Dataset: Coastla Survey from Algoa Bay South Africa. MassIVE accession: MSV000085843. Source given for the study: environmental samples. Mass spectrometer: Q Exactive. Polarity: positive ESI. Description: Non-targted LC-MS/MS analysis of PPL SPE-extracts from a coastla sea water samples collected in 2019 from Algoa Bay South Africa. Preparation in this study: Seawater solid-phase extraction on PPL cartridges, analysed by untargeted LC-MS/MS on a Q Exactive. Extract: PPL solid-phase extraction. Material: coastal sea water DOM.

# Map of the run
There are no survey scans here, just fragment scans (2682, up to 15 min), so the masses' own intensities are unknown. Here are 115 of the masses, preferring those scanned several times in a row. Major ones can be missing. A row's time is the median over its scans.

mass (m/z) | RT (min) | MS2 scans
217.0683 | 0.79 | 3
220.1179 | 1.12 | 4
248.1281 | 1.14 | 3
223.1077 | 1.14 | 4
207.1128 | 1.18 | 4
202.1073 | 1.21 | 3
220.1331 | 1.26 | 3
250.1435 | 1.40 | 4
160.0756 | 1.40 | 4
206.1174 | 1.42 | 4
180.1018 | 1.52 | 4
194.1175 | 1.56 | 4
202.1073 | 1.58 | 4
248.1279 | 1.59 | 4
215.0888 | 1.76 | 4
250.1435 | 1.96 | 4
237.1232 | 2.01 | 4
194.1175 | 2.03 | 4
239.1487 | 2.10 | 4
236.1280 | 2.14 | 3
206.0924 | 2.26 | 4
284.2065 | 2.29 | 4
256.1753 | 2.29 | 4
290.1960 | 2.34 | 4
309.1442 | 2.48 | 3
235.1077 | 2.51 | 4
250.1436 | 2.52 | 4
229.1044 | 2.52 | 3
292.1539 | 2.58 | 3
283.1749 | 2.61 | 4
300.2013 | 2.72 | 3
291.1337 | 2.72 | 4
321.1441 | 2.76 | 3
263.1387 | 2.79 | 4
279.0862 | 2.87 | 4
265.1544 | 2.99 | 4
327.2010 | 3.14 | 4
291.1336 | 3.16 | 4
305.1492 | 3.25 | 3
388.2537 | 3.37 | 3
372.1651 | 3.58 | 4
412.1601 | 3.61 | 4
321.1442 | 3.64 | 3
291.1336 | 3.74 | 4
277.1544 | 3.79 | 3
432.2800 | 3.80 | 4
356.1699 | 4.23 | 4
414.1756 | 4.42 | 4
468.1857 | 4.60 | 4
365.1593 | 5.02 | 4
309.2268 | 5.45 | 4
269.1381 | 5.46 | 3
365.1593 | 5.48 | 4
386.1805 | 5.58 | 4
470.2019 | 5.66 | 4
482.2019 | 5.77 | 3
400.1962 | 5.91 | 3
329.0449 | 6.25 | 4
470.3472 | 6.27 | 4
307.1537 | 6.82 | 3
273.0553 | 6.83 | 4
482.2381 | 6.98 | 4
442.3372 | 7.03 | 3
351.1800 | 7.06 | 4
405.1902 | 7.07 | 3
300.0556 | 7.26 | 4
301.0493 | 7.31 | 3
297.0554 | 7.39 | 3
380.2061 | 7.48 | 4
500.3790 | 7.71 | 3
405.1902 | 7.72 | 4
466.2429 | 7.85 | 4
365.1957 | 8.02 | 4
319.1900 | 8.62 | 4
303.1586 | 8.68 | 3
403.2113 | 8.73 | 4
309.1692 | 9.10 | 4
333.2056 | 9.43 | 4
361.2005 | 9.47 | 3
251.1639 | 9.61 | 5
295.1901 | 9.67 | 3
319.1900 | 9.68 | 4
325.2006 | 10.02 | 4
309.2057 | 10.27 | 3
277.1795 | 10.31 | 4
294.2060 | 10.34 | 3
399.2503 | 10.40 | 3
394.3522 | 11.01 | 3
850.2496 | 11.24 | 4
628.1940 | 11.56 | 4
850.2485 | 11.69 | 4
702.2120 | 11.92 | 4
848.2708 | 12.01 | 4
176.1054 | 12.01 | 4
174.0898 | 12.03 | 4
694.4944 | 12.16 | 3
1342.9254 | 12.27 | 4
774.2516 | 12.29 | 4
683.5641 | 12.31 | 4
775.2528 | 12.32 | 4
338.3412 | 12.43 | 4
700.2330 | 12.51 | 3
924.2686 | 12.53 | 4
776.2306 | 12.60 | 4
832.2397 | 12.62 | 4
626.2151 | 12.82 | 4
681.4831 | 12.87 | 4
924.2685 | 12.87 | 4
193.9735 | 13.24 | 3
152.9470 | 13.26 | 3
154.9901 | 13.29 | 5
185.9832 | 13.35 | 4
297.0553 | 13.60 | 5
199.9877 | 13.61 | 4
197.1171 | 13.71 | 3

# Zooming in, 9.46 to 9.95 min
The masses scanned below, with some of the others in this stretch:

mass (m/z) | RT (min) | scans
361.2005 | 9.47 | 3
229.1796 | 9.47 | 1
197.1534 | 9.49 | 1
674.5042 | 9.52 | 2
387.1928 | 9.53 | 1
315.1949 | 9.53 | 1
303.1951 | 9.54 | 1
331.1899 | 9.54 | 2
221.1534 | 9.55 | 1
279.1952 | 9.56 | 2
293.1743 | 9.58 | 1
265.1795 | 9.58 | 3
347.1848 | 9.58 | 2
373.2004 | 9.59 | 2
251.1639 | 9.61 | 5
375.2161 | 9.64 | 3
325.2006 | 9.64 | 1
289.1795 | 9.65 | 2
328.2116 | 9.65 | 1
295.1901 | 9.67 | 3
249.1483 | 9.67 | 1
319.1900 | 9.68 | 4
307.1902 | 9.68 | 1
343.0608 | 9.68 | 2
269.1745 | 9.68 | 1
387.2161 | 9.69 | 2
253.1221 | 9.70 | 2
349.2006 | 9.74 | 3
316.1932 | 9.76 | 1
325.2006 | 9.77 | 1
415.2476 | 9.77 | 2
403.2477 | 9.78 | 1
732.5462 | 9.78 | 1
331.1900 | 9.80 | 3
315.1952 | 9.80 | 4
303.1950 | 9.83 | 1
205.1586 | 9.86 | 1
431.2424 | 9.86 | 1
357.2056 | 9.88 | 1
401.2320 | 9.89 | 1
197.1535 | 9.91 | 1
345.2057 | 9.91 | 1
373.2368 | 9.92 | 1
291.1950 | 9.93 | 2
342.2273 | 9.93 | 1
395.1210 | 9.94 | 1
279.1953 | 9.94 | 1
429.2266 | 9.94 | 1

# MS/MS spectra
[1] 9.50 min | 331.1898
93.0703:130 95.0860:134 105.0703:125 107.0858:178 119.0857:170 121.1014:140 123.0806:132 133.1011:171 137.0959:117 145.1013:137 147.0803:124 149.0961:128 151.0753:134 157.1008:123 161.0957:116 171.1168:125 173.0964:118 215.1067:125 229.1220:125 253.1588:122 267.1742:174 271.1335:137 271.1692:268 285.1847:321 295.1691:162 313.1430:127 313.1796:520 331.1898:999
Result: Composition C20H27O4+; not identified further.
Annotated peaks:
- 331.1898: C20H27O4+ (precursor)
- 313.1796: C20H25O3+
- 295.1691: C20H23O2+
- 285.1847: C19H25O2+
- 271.1692: C18H23O2+
- 271.1335: C17H19O3+
- 267.1742: C19H23O+
- 253.1588: C18H21O+
- 229.1220: C15H17O2+
- 215.1067: C14H15O2+
- 171.1168: C13H15+
- 157.1008: C12H13+
- 151.0753: C9H11O2+
- 149.0961: C10H13O+
- 147.0803: C10H11O+
- 137.0959: C9H13O+
- 119.0857: C9H11+
- 107.0858: C8H11+
- 105.0703: C8H9+
- 95.0860: C7H11+
- 93.0703: C7H9+

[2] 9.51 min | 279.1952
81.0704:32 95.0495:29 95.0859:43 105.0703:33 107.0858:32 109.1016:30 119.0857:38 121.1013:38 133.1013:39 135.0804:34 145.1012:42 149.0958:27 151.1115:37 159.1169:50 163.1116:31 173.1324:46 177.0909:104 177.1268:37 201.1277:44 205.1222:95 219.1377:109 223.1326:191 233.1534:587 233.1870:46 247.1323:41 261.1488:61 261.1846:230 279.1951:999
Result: C17H27O3+; most likely C17H26O3 as [M+H]+. No structure assigned.
Annotated peaks:
- 279.1951: C17H27O3+ (precursor)
- 261.1846: C17H25O2+
- 233.1534: C15H21O2+
- 223.1326: C13H19O3+
- 219.1377: C14H19O2+
- 205.1222: C13H17O2+
- 201.1277: C14H17O+
- 177.1268: C12H17O+
- 177.0909: C11H13O2+
- 173.1324: C13H17+
- 163.1116: C11H15O+
- 159.1169: C12H15+
- 151.1115: C10H15O+
- 149.0958: C10H13O+
- 119.0857: C9H11+
- 109.1016: C8H13+
- 107.0858: C8H11+
- 105.0703: C8H9+
- 95.0859: C7H11+
- 95.0495: C6H7O+
- 81.0704: C6H9+

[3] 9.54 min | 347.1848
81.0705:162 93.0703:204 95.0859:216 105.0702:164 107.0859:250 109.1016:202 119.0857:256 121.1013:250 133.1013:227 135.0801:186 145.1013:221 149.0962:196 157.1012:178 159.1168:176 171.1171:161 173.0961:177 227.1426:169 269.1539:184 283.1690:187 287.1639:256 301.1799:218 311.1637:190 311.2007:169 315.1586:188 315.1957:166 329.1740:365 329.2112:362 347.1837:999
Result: Composition C20H27O5+; not identified further.
Annotated peaks:
- 347.1837: C20H27O5+ (precursor)
- 329.1740: C20H25O4+
- 315.1586: C19H23O4+
- 311.1637: C20H23O3+
- 301.1799: C19H25O3+
- 287.1639: C18H23O3+
- 283.1690: C19H23O2+
- 269.1539: C18H21O2+
- 227.1426: C16H19O+
- 171.1171: C13H15+
- 159.1168: C12H15+
- 157.1012: C12H13+
- 149.0962: C10H13O+
- 119.0857: C9H11+
- 109.1016: C8H13+
- 107.0859: C8H11+
- 105.0702: C8H9+
- 95.0859: C7H11+
- 93.0703: C7H9+
- 81.0705: C6H9+

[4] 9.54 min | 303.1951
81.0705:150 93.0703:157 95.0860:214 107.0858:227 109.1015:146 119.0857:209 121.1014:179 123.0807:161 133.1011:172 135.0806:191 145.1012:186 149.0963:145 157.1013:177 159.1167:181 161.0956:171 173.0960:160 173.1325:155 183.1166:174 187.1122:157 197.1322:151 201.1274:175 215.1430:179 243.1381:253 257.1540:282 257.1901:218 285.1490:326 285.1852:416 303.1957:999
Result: Composition C19H27O3+; not identified further.
Annotated peaks:
- 303.1957: C19H27O3+ (precursor)
- 285.1852: C19H25O2+
- 257.1901: C18H25O+
- 257.1540: C17H21O2+
- 243.1381: C16H19O2+
- 215.1430: C15H19O+
- 201.1274: C14H17O+
- 197.1322: C15H17+
- 187.1122: C13H15O+
- 183.1166: C14H15+
- 173.1325: C13H17+
- 159.1167: C12H15+
- 157.1013: C12H13+
- 149.0963: C10H13O+
- 119.0857: C9H11+
- 109.1015: C8H13+
- 107.0858: C8H11+
- 95.0860: C7H11+
- 93.0703: C7H9+
- 81.0705: C6H9+

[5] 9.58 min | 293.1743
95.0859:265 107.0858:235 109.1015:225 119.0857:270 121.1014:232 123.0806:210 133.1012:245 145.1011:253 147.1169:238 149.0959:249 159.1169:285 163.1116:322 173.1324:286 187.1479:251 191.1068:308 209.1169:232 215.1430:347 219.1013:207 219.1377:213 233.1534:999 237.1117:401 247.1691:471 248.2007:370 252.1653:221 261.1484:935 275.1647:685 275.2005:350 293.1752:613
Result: Composition C17H25O4+; not identified further.
Annotated peaks:
- 293.1752: C17H25O4+ (precursor)
- 275.1647: C17H23O3+
- 261.1484: C16H21O3+
- 247.1691: C16H23O2+
- 237.1117: C13H17O4+
- 233.1534: C15H21O2+
- 219.1377: C14H19O2+
- 219.1013: C13H15O3+
- 215.1430: C15H19O+
- 209.1169: C12H17O3+
- 191.1068: C12H15O2+
- 187.1479: C14H19+
- 173.1324: C13H17+
- 163.1116: C11H15O+
- 159.1169: C12H15+
- 149.0959: C10H13O+
- 147.1169: C11H15+
- 119.0857: C9H11+
- 109.1015: C8H13+
- 107.0858: C8H11+
- 95.0859: C7H11+

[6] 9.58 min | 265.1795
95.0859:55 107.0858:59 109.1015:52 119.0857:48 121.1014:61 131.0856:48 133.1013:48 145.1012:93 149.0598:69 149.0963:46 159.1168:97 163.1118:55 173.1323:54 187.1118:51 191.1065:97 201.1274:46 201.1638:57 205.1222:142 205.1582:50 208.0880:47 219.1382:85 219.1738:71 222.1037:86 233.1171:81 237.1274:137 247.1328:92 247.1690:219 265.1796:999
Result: Composition C16H25O3+; not identified further.
Annotated peaks:
- 265.1796: C16H25O3+ (precursor)
- 247.1690: C16H23O2+
- 219.1738: C15H23O+
- 219.1382: C14H19O2+
- 205.1582: C14H21O+
- 205.1222: C13H17O2+
- 201.1638: C15H21+
- 201.1274: C14H17O+
- 191.1065: C12H15O2+
- 187.1118: C13H15O+
- 173.1323: C13H17+
- 163.1118: C11H15O+
- 159.1168: C12H15+
- 149.0963: C10H13O+
- 149.0598: C9H9O2+
- 131.0856: C10H11+
- 119.0857: C9H11+
- 109.1015: C8H13+
- 107.0858: C8H11+
- 95.0859: C7H11+

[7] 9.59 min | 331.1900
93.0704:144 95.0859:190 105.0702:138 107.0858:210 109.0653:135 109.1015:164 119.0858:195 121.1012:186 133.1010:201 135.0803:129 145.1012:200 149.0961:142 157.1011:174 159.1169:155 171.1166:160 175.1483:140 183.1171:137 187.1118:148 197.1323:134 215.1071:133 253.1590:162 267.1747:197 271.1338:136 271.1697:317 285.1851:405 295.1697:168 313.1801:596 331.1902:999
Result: Composition C20H27O4+; not identified further.
Annotated peaks:
- 331.1902: C20H27O4+ (precursor)
- 313.1801: C20H25O3+
- 295.1697: C20H23O2+
- 285.1851: C19H25O2+
- 271.1697: C18H23O2+
- 271.1338: C17H19O3+
- 267.1747: C19H23O+
- 253.1590: C18H21O+
- 215.1071: C14H15O2+
- 197.1323: C15H17+
- 187.1118: C13H15O+
- 183.1171: C14H15+
- 175.1483: C13H19+
- 171.1166: C13H15+
- 159.1169: C12H15+
- 157.1011: C12H13+
- 149.0961: C10H13O+
- 119.0858: C9H11+
- 109.1015: C8H13+
- 109.0653: C7H9O+
- 107.0858: C8H11+
- 105.0702: C8H9+
- 95.0859: C7H11+
- 93.0704: C7H9+

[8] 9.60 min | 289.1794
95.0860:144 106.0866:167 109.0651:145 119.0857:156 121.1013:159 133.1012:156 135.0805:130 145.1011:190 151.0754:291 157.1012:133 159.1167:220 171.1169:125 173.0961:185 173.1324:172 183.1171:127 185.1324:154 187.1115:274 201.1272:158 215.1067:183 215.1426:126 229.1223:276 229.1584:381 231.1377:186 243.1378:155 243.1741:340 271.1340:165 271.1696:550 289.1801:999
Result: Composition C18H25O3+; not identified further.
Annotated peaks:
- 289.1801: C18H25O3+ (precursor)
- 271.1696: C18H23O2+
- 243.1741: C17H23O+
- 243.1378: C16H19O2+
- 231.1377: C15H19O2+
- 229.1584: C16H21O+
- 229.1223: C15H17O2+
- 215.1426: C15H19O+
- 215.1067: C14H15O2+
- 201.1272: C14H17O+
- 187.1115: C13H15O+
- 185.1324: C14H17+
- 183.1171: C14H15+
- 173.1324: C13H17+
- 171.1169: C13H15+
- 159.1167: C12H15+
- 157.1012: C12H13+
- 151.0754: C9H11O2+
- 119.0857: C9H11+
- 109.0651: C7H9O+
- 95.0860: C7H11+

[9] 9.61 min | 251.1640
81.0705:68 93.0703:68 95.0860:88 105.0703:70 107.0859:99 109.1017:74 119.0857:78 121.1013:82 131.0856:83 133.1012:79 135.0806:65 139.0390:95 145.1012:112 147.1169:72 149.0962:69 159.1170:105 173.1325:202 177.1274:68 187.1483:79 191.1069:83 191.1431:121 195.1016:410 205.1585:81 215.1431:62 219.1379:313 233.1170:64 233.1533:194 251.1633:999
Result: C15H23O3+; most likely C15H22O3 as [M+H]+. No structure assigned.
Annotated peaks:
- 251.1633: C15H23O3+ (precursor)
- 233.1533: C15H21O2+
- 219.1379: C14H19O2+
- 215.1431: C15H19O+
- 205.1585: C14H21O+
- 195.1016: C11H15O3+
- 191.1431: C13H19O+
- 191.1069: C12H15O2+
- 187.1483: C14H19+
- 177.1274: C12H17O+
- 173.1325: C13H17+
- 159.1170: C12H15+
- 149.0962: C10H13O+
- 147.1169: C11H15+
- 139.0390: C7H7O3+
- 131.0856: C10H11+
- 119.0857: C9H11+
- 109.1017: C8H13+
- 107.0859: C8H11+
- 105.0703: C8H9+
- 95.0860: C7H11+
- 93.0703: C7H9+
- 81.0705: C6H9+

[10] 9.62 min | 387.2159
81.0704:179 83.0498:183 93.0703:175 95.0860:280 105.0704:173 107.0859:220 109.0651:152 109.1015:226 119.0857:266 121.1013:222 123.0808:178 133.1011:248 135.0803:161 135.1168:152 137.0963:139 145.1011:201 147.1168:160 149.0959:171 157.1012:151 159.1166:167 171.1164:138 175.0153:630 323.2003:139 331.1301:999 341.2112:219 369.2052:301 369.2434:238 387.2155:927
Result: Ion formula probably C23H31O5+.
Annotated peaks:
- 387.2155: C23H31O5+ (precursor)
- 369.2052: C23H29O4+
- 341.2112: C22H29O3+
- 323.2003: C22H27O2+
- 171.1164: C13H15+
- 159.1166: C12H15+
- 157.1012: C12H13+
- 149.0959: C10H13O+
- 147.1168: C11H15+
- 137.0963: C9H13O+
- 135.1168: C10H15+
- 119.0857: C9H11+
- 109.1015: C8H13+
- 109.0651: C7H9O+
- 107.0859: C8H11+
- 105.0704: C8H9+
- 95.0860: C7H11+
- 93.0703: C7H9+
- 83.0498: C5H7O+
- 81.0704: C6H9+

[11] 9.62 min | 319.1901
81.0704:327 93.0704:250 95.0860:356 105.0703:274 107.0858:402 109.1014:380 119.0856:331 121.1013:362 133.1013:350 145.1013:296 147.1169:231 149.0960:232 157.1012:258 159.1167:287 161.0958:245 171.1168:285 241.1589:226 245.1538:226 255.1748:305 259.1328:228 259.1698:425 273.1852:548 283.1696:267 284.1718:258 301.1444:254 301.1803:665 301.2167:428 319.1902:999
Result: Composition C19H27O4+; not identified further.
Annotated peaks:
- 319.1902: C19H27O4+ (precursor)
- 301.1803: C19H25O3+
- 283.1696: C19H23O2+
- 273.1852: C18H25O2+
- 259.1698: C17H23O2+
- 259.1328: C16H19O3+
- 255.1748: C18H23O+
- 245.1538: C16H21O2+
- 241.1589: C17H21O+
- 171.1168: C13H15+
- 159.1167: C12H15+
- 157.1012: C12H13+
- 149.0960: C10H13O+
- 147.1169: C11H15+
- 119.0856: C9H11+
- 109.1014: C8H13+
- 107.0858: C8H11+
- 105.0703: C8H9+
- 95.0860: C7H11+
- 93.0704: C7H9+
- 81.0704: C6H9+

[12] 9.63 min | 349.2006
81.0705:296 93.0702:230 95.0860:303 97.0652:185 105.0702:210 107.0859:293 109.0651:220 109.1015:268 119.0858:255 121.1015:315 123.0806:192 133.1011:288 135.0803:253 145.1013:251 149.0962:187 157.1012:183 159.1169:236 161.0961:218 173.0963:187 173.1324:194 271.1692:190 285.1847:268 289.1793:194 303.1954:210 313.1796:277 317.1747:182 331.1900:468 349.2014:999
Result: Composition C20H29O5+; not identified further.
Annotated peaks:
- 349.2014: C20H29O5+ (precursor)
- 331.1900: C20H27O4+
- 317.1747: C19H25O4+
- 313.1796: C20H25O3+
- 303.1954: C19H27O3+
- 289.1793: C18H25O3+
- 285.1847: C19H25O2+
- 271.1692: C18H23O2+
- 173.1324: C13H17+
- 159.1169: C12H15+
- 157.1012: C12H13+
- 149.0962: C10H13O+
- 119.0858: C9H11+
- 109.1015: C8H13+
- 109.0651: C7H9O+
- 107.0859: C8H11+
- 105.0702: C8H9+
- 97.0652: C6H9O+
- 95.0860: C7H11+
- 93.0702: C7H9+
- 81.0705: C6H9+

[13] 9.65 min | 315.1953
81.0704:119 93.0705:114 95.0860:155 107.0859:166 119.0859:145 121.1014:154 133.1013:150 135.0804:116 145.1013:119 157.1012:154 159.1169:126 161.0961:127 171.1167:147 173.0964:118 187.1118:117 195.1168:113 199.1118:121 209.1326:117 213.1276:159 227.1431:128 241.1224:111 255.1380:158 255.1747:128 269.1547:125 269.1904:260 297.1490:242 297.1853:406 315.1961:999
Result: Composition C20H27O3+; not identified further.
Annotated peaks:
- 315.1961: C20H27O3+ (precursor)
- 297.1853: C20H25O2+
- 269.1904: C19H25O+
- 269.1547: C18H21O2+
- 255.1747: C18H23O+
- 255.1380: C17H19O2+
- 241.1224: C16H17O2+
- 227.1431: C16H19O+
- 213.1276: C15H17O+
- 209.1326: C16H17+
- 199.1118: C14H15O+
- 195.1168: C15H15+
- 187.1118: C13H15O+
- 171.1167: C13H15+
- 159.1169: C12H15+
- 157.1012: C12H13+
- 119.0859: C9H11+
- 107.0859: C8H11+
- 95.0860: C7H11+
- 93.0705: C7H9+
- 81.0704: C6H9+

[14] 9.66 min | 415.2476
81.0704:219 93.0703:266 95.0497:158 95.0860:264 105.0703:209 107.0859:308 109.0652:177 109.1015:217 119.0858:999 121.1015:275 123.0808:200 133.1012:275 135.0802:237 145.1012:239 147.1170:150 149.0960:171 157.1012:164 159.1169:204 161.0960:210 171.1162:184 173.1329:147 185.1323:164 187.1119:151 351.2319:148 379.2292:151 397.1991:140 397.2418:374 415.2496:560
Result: Composition C25H35O5+; not identified further.
Annotated peaks:
- 415.2496: C25H35O5+ (precursor)
- 351.2319: C24H31O2+
- 187.1119: C13H15O+
- 185.1323: C14H17+
- 173.1329: C13H17+
- 171.1162: C13H15+
- 159.1169: C12H15+
- 157.1012: C12H13+
- 149.0960: C10H13O+
- 147.1170: C11H15+
- 119.0858: C9H11+
- 109.1015: C8H13+
- 109.0652: C7H9O+
- 107.0859: C8H11+
- 105.0703: C8H9+
- 95.0860: C7H11+
- 95.0497: C6H7O+
- 93.0703: C7H9+
- 81.0704: C6H9+

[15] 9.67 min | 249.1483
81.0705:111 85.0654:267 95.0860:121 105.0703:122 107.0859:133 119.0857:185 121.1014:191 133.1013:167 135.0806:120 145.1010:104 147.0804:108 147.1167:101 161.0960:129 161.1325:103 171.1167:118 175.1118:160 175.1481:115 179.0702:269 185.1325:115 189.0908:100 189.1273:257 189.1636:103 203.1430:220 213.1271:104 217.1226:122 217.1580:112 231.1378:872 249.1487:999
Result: C15H21O3+; most likely C15H20O3 as [M+H]+. No structure assigned.
Annotated peaks:
- 249.1487: C15H21O3+ (precursor)
- 231.1378: C15H19O2+
- 217.1226: C14H17O2+
- 213.1271: C15H17O+
- 203.1430: C14H19O+
- 189.1273: C13H17O+
- 189.0908: C12H13O2+
- 185.1325: C14H17+
- 179.0702: C10H11O3+
- 175.1481: C13H19+
- 175.1118: C12H15O+
- 171.1167: C13H15+
- 161.1325: C12H17+
- 147.1167: C11H15+
- 147.0804: C10H11O+
- 119.0857: C9H11+
- 107.0859: C8H11+
- 105.0703: C8H9+
- 95.0860: C7H11+
- 85.0654: C5H9O+
- 81.0705: C6H9+

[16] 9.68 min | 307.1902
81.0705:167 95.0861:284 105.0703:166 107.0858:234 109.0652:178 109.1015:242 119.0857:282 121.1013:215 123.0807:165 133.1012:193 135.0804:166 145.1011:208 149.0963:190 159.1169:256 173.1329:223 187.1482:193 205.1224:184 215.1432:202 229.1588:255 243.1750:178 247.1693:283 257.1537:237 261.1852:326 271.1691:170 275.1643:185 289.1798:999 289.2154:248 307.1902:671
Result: Composition C18H27O4+; not identified further.
Annotated peaks:
- 307.1902: C18H27O4+ (precursor)
- 289.1798: C18H25O3+
- 275.1643: C17H23O3+
- 271.1691: C18H23O2+
- 261.1852: C17H25O2+
- 257.1537: C17H21O2+
- 247.1693: C16H23O2+
- 243.1750: C17H23O+
- 229.1588: C16H21O+
- 215.1432: C15H19O+
- 205.1224: C13H17O2+
- 187.1482: C14H19+
- 173.1329: C13H17+
- 159.1169: C12H15+
- 149.0963: C10H13O+
- 119.0857: C9H11+
- 109.1015: C8H13+
- 109.0652: C7H9O+
- 107.0858: C8H11+
- 105.0703: C8H9+
- 95.0861: C7H11+
- 81.0705: C6H9+

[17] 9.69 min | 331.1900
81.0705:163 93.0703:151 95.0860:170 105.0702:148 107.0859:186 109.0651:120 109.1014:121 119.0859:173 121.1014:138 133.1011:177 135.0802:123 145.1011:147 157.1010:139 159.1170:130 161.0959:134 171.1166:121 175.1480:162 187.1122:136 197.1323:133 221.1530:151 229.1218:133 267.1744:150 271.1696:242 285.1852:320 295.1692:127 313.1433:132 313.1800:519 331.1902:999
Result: Composition C20H27O4+; not identified further.
Annotated peaks:
- 331.1902: C20H27O4+ (precursor)
- 313.1800: C20H25O3+
- 295.1692: C20H23O2+
- 285.1852: C19H25O2+
- 271.1696: C18H23O2+
- 267.1744: C19H23O+
- 229.1218: C15H17O2+
- 221.1530: C14H21O2+
- 197.1323: C15H17+
- 187.1122: C13H15O+
- 175.1480: C13H19+
- 171.1166: C13H15+
- 159.1170: C12H15+
- 157.1010: C12H13+
- 119.0859: C9H11+
- 109.1014: C8H13+
- 109.0651: C7H9O+
- 107.0859: C8H11+
- 105.0702: C8H9+
- 95.0860: C7H11+
- 93.0703: C7H9+
- 81.0705: C6H9+

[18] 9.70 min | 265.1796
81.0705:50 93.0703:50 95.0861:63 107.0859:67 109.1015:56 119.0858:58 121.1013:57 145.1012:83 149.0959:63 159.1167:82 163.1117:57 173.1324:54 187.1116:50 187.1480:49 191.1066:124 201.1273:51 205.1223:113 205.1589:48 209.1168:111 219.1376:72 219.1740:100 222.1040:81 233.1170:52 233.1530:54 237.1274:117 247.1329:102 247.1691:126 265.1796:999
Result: Composition C16H25O3+; not identified further.
Annotated peaks:
- 265.1796: C16H25O3+ (precursor)
- 247.1691: C16H23O2+
- 233.1530: C15H21O2+
- 219.1740: C15H23O+
- 219.1376: C14H19O2+
- 209.1168: C12H17O3+
- 205.1589: C14H21O+
- 205.1223: C13H17O2+
- 201.1273: C14H17O+
- 191.1066: C12H15O2+
- 187.1480: C14H19+
- 187.1116: C13H15O+
- 173.1324: C13H17+
- 163.1117: C11H15O+
- 159.1167: C12H15+
- 149.0959: C10H13O+
- 119.0858: C9H11+
- 109.1015: C8H13+
- 107.0859: C8H11+
- 95.0861: C7H11+
- 93.0703: C7H9+
- 81.0705: C6H9+

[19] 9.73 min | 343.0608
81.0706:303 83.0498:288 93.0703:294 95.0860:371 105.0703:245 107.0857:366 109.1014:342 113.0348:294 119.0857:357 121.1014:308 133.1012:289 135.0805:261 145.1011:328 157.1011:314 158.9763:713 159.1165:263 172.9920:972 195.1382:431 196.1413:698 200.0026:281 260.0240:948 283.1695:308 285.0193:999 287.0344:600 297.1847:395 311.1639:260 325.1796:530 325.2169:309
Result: Ion formula probably C15H17Cl2N2O3+. This ion alone may not settle the call.
Annotated peaks:
- 287.0344: C12H13Cl2N2O2+
- 285.0193: C12H11Cl2N2O2+
- 260.0240: C11H12Cl2NO2+
- 200.0026: C9H8Cl2N+
- 172.9920: C8H7Cl2+
- 159.1165: C12H15+
- 158.9763: C7H5Cl2+
- 157.1011: C12H13+
- 119.0857: C9H11+
- 113.0348: C4H5N2O2+
- 109.1014: C8H13+
- 107.0857: C8H11+
- 105.0703: C8H9+
- 95.0860: C7H11+
- 93.0703: C7H9+
- 83.0498: C5H7O+
- 81.0706: C6H9+

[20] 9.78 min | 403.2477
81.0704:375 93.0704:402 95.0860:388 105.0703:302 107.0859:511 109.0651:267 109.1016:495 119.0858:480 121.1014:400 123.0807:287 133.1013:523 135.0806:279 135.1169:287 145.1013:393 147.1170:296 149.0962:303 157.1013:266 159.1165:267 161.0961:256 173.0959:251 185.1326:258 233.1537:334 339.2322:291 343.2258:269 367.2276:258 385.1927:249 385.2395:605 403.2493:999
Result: Composition C24H35O5+; not identified further.
Annotated peaks:
- 403.2493: C24H35O5+ (precursor)
- 367.2276: C24H31O3+
- 339.2322: C23H31O2+
- 233.1537: C15H21O2+
- 185.1326: C14H17+
- 159.1165: C12H15+
- 157.1013: C12H13+
- 149.0962: C10H13O+
- 147.1170: C11H15+
- 135.1169: C10H15+
- 119.0858: C9H11+
- 109.1016: C8H13+
- 109.0651: C7H9O+
- 107.0859: C8H11+
- 105.0703: C8H9+
- 95.0860: C7H11+
- 93.0704: C7H9+
- 81.0704: C6H9+

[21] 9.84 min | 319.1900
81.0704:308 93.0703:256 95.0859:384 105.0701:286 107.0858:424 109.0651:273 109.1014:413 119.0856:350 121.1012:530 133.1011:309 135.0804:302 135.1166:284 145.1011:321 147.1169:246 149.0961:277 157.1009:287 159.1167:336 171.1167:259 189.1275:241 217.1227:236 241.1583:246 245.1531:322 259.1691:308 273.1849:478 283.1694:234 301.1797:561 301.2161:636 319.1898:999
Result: Composition C19H27O4+; not identified further.
Annotated peaks:
- 319.1898: C19H27O4+ (precursor)
- 301.1797: C19H25O3+
- 283.1694: C19H23O2+
- 273.1849: C18H25O2+
- 259.1691: C17H23O2+
- 245.1531: C16H21O2+
- 241.1583: C17H21O+
- 217.1227: C14H17O2+
- 189.1275: C13H17O+
- 171.1167: C13H15+
- 159.1167: C12H15+
- 157.1009: C12H13+
- 149.0961: C10H13O+
- 147.1169: C11H15+
- 135.1166: C10H15+
- 119.0856: C9H11+
- 109.1014: C8H13+
- 109.0651: C7H9O+
- 107.0858: C8H11+
- 105.0701: C8H9+
- 95.0859: C7H11+
- 93.0703: C7H9+
- 81.0704: C6H9+

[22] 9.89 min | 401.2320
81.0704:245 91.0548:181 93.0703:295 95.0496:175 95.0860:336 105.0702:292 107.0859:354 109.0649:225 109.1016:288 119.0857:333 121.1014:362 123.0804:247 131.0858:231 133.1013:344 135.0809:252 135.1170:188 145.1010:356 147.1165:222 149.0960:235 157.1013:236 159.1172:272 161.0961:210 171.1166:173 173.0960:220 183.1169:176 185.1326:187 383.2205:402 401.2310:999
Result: Composition C24H33O5+; not identified further. A better scan would help confirm this.
Annotated peaks:
- 401.2310: C24H33O5+ (precursor)
- 185.1326: C14H17+
- 183.1169: C14H15+
- 171.1166: C13H15+
- 159.1172: C12H15+
- 157.1013: C12H13+
- 149.0960: C10H13O+
- 147.1165: C11H15+
- 135.1170: C10H15+
- 131.0858: C10H11+
- 119.0857: C9H11+
- 109.1016: C8H13+
- 109.0649: C7H9O+
- 107.0859: C8H11+
- 105.0702: C8H9+
- 95.0860: C7H11+
- 95.0496: C6H7O+
- 93.0703: C7H9+
- 91.0548: C7H7+
- 81.0704: C6H9+

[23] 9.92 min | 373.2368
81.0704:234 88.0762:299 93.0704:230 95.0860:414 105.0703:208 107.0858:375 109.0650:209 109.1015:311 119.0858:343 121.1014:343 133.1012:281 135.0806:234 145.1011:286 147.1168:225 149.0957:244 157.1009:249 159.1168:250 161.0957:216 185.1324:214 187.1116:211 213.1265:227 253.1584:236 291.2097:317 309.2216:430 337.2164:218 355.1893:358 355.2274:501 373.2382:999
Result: C23H33O4+; most likely C23H32O4 as [M+H]+. No structure assigned.
Annotated peaks:
- 373.2382: C23H33O4+ (precursor)
- 355.2274: C23H31O3+
- 337.2164: C23H29O2+
- 309.2216: C22H29O+
- 253.1584: C18H21O+
- 187.1116: C13H15O+
- 185.1324: C14H17+
- 159.1168: C12H15+
- 157.1009: C12H13+
- 149.0957: C10H13O+
- 147.1168: C11H15+
- 119.0858: C9H11+
- 109.1015: C8H13+
- 109.0650: C7H9O+
- 107.0858: C8H11+
- 105.0703: C8H9+
- 95.0860: C7H11+
- 93.0704: C7H9+
- 81.0704: C6H9+
Ranked candidates:
- 29% Prorenoate, CC12CCC(=O)C=C1C1CC1C1C2CCC2(C)C1CCC2(O)CCC(=O)O as [M+H]+
- 7% Gitoxigenin, CC12CCC(O)CC1CCC1C2CCC2(C)C(C3=CC(=O)OC3)C(O)CC12O as [M+H-H2O]+
- 4% Oleagenin, CC12CCC3C(CCC1C1=CC(=O)OC1)(CCC1CC(O)CCC13C)C2=O as [M+H]+
- 4% CC12CCC(=O)CC1CCC1C2CCC2(C)C(C3=CC(=O)OC3)CCC12O as [M+H]+
- 3% Neriantogenin, CC12CCC3C(CCC4CC(O)CCC43C)C1C(O)C=C2C1=CC(=O)OC1 as [M+H]+
- 53% other

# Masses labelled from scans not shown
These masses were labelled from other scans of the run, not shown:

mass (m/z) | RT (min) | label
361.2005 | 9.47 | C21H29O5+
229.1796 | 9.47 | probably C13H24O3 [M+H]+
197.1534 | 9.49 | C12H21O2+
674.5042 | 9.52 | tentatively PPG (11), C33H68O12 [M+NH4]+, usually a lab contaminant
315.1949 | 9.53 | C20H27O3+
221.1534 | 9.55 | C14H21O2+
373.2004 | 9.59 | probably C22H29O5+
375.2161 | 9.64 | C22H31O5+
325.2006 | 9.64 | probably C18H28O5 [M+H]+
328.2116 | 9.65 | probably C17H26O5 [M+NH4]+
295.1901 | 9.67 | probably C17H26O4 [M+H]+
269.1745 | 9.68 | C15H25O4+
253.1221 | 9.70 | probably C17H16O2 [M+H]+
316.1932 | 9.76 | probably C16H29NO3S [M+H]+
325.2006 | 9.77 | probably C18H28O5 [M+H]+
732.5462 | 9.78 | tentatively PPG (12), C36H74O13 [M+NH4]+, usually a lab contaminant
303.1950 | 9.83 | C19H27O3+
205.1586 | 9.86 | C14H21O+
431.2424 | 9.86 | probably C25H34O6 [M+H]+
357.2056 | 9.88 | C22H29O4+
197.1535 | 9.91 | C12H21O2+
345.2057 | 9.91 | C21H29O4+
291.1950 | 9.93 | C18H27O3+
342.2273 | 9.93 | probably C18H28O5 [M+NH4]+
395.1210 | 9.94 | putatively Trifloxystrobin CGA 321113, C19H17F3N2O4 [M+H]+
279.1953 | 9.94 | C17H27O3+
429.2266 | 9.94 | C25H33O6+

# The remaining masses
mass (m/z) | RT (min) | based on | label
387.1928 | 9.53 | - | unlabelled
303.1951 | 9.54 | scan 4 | C19H27O3+
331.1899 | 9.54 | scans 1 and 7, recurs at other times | C20H27O4+ (perhaps background, or a peak's tail)
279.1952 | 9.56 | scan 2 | probably C17H26O3 [M+H]+
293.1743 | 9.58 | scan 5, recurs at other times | C17H25O4+ (perhaps background, or a peak's tail)
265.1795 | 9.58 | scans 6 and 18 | C16H25O3+
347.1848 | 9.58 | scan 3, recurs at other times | C20H27O5+ (perhaps background, or a peak's tail)
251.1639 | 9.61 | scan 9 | probably C15H22O3 [M+H]+
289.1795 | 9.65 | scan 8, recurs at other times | C18H25O3+ (perhaps background, or a peak's tail)
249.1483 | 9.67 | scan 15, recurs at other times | probably C15H20O3 [M+H]+ (perhaps background, or a peak's tail)
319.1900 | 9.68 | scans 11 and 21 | C19H27O4+
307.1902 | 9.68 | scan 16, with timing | probably [M+H-H2O]+ of the molecule that gives 325.2006 (C18H28O5)
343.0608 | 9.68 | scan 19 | tentatively C15H17Cl2N2O3+
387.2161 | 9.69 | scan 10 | tentatively C23H31O5+
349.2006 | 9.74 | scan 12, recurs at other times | C20H29O5+ (perhaps background, or a peak's tail)
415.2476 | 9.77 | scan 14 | C25H35O5+
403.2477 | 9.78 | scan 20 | C24H35O5+
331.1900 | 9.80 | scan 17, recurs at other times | C20H27O4+ (perhaps background, or a peak's tail)
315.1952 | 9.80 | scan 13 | C20H27O3+
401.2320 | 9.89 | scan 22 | probably C24H33O5+
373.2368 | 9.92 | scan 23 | probably C23H32O4 [M+H]+

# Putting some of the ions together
- At 9.64 min, 2 masses probably come from one molecule, C18H28O5: 325.2006 [M+H]+ and 307.1902 [M+H-H2O]+.